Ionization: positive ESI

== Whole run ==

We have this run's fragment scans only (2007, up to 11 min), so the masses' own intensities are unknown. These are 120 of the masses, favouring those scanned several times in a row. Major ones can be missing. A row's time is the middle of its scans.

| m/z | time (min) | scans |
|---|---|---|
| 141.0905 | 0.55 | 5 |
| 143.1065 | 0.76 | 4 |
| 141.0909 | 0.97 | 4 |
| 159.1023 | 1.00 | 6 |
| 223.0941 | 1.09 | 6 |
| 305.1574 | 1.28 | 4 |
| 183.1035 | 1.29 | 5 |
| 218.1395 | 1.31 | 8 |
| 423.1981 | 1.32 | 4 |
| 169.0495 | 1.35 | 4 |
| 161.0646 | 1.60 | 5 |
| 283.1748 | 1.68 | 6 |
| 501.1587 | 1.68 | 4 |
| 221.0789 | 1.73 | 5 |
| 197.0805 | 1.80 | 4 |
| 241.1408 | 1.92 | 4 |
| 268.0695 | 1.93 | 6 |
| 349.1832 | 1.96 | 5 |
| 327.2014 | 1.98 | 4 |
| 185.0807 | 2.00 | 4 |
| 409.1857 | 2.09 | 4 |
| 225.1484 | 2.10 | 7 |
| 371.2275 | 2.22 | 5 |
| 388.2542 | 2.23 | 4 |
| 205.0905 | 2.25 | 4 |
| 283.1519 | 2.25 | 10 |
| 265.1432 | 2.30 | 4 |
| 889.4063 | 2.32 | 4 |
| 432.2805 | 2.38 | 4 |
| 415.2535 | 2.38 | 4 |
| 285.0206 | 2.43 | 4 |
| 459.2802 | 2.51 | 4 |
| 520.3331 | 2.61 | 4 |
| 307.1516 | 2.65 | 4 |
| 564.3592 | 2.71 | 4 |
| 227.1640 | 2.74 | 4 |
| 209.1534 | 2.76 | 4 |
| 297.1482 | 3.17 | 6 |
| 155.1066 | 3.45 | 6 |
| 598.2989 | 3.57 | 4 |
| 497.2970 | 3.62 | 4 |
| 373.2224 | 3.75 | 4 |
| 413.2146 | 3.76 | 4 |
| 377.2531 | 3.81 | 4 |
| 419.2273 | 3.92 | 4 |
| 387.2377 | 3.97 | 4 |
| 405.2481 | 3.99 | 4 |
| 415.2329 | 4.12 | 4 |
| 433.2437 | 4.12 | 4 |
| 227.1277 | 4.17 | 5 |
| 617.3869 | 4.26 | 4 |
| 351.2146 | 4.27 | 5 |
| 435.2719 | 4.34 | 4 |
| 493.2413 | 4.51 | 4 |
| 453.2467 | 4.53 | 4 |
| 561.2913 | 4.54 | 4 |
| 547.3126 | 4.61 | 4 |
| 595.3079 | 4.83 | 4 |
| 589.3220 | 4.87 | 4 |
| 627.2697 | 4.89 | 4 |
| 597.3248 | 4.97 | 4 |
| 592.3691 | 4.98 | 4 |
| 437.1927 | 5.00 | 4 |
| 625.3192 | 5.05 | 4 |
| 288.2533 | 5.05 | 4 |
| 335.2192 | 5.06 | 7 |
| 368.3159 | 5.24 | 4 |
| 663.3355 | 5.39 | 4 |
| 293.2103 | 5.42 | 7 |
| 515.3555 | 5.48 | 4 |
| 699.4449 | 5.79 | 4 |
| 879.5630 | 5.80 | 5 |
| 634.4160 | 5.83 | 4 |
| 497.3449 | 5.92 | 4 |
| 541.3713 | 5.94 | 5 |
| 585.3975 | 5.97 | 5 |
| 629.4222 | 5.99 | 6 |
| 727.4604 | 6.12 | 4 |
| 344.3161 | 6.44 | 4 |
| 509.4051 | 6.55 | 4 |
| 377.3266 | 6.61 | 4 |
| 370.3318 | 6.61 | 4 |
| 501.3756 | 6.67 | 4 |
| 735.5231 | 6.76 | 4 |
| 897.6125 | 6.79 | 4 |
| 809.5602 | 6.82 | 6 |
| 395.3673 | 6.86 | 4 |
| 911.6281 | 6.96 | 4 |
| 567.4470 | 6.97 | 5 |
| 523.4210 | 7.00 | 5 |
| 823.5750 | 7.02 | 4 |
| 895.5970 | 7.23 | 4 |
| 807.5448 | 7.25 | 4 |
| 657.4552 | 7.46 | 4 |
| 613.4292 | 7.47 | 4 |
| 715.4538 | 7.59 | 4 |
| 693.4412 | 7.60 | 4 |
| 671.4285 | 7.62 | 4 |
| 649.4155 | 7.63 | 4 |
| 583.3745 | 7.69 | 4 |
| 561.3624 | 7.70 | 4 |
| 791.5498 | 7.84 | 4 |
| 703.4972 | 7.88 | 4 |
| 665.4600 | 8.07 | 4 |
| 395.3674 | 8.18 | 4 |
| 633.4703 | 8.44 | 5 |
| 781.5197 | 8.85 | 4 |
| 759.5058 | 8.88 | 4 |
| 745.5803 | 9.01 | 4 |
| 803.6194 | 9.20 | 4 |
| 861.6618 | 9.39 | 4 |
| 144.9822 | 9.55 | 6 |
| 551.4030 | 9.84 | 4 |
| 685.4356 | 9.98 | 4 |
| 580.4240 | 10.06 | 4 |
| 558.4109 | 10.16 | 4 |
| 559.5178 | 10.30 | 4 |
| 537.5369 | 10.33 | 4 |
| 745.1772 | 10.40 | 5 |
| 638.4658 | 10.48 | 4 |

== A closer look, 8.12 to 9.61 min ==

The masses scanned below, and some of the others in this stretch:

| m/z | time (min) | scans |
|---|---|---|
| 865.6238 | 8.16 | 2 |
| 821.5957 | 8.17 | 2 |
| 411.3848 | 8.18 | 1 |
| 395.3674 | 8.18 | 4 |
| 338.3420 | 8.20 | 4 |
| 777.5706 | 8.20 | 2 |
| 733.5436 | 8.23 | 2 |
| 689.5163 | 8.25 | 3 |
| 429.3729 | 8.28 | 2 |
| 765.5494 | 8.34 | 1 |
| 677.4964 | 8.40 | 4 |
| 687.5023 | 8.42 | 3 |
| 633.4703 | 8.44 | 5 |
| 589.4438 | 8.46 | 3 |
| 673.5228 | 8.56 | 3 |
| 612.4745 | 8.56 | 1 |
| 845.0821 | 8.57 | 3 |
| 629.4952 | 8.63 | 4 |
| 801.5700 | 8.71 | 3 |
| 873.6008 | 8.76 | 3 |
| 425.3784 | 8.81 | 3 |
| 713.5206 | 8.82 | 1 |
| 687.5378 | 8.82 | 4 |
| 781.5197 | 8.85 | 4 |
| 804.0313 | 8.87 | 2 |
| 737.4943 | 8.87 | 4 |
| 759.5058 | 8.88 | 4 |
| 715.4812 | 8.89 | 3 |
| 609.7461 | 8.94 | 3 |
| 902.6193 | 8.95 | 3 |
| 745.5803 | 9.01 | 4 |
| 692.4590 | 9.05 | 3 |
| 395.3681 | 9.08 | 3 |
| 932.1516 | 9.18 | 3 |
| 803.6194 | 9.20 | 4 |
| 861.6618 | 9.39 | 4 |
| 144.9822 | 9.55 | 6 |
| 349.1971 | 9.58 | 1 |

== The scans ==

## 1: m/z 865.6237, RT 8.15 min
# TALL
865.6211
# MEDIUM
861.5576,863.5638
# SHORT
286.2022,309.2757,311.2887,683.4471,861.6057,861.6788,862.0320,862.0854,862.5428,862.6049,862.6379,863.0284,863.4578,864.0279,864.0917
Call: Tentative composition C44H90NaO14+. This ion alone may not settle the call.

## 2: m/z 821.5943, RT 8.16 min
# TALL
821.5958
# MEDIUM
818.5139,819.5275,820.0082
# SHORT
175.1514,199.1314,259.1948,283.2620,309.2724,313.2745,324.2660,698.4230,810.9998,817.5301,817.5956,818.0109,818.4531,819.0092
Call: Tentative composition C42H86NaO13+. This ion alone may not settle the call.

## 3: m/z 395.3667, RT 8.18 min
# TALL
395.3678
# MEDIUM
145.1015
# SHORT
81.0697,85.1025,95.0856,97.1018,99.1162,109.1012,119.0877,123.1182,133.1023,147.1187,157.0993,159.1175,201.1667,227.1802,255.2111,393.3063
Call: Tentative composition C29H47+. A better scan would help confirm this.

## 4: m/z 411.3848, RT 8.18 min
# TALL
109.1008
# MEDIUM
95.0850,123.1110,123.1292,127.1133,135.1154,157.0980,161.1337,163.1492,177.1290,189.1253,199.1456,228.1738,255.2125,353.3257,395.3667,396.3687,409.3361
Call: The ion is C26H51O3+. A better scan would help confirm this.

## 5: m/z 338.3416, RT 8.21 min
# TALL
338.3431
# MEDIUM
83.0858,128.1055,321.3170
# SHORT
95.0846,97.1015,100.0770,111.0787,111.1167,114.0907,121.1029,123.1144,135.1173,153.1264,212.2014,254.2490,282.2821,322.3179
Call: The ion is C22H44NO+.

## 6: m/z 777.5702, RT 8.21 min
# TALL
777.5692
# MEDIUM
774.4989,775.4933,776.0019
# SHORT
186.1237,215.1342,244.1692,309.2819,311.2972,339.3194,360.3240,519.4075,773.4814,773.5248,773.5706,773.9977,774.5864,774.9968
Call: Tentative composition C40H82NaO12+. This ion alone may not settle the call.

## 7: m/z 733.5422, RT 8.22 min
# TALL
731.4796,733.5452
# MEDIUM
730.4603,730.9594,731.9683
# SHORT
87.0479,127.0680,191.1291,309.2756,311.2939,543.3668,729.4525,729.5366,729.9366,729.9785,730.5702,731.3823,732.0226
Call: Tentative composition C38H78NaO11+. This ion alone may not settle the call.

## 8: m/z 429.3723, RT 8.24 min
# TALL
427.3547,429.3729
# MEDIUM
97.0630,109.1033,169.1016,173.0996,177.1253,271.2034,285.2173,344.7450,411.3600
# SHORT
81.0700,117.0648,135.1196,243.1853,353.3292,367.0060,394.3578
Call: Tentative composition C29H49O2+.

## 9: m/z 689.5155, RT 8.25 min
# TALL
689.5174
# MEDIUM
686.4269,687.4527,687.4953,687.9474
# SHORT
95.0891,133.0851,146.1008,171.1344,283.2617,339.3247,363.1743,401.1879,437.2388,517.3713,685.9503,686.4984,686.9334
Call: The ion is C36H74NaO10+. This ion alone may not settle the call.

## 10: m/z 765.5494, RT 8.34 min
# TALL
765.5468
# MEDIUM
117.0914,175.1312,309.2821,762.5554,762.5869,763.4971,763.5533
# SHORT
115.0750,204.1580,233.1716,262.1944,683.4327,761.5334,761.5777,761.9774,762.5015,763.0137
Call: Low-mass fragments fit 117.0914 C6H13O2+.

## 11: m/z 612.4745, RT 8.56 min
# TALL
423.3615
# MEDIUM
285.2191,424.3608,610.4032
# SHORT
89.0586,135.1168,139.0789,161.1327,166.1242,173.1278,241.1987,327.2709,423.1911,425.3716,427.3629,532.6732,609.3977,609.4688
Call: Low-mass fragments fit 161.1327 C12H17+, 135.1168 C10H15+.

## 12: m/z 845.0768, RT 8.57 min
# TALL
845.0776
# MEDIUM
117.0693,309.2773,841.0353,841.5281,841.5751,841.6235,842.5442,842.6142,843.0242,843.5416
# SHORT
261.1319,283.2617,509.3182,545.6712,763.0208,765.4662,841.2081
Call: Low-mass fragments fit 117.0693 C9H9+.

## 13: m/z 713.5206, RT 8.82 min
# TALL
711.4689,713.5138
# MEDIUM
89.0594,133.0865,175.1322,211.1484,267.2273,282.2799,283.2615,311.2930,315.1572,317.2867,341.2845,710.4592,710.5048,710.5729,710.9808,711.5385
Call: Low-mass fragments fit 133.0865 C6H13O3+, 89.0594 C4H9O2+. Often a marker: 133.0865 (polyethylene glycol unit), 89.0594 (polyethylene glycol unit); isomers are possible.

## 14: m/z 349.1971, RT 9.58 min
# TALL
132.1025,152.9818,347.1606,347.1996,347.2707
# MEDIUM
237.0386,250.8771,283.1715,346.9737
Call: Tentative composition C18H30NaO5+. A better scan would help confirm this.

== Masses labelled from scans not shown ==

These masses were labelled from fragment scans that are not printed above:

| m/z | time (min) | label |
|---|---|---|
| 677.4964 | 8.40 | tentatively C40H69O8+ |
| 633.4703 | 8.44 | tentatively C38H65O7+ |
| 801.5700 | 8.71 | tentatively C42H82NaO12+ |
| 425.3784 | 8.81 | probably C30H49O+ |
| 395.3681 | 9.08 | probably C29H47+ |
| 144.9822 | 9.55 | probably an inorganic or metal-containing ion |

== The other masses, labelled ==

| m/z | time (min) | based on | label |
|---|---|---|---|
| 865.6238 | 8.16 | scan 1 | tentatively C44H90NaO14+ |
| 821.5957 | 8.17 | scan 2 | tentatively C42H86NaO13+ |
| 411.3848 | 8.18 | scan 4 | probably C26H51O3+ |
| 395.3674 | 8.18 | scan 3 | tentatively C29H47+ |
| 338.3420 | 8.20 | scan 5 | probably C22H44NO+ |
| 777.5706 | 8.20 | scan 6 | tentatively C40H82NaO12+ |
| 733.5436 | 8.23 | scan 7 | tentatively C38H78NaO11+ |
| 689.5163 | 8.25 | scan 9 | probably C36H74NaO10+ |
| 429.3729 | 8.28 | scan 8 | tentatively C29H49O2+ |
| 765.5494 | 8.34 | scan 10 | unknown |
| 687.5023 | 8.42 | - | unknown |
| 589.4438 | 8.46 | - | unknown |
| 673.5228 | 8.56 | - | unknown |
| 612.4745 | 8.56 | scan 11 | unknown |
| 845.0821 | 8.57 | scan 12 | unknown |
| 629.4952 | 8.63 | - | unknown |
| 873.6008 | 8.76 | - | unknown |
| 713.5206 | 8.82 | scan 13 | unknown |
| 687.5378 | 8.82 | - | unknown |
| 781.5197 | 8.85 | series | probably a PEG-type polymer or detergent, one of a series with steps of C2H4O |
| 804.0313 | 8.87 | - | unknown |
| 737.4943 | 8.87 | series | probably a PEG-type polymer or detergent, one of a series with steps of C2H4O |
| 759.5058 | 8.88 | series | probably a PEG-type polymer or detergent, one of a series with steps of C2H4O |
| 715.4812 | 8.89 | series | probably a PEG-type polymer or detergent, one of a series with steps of C2H4O |
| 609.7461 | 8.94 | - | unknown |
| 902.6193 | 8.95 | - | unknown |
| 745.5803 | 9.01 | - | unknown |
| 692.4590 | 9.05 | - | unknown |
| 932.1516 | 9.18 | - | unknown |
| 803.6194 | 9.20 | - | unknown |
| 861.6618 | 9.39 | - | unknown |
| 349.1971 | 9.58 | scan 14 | tentatively C18H30NaO5+ |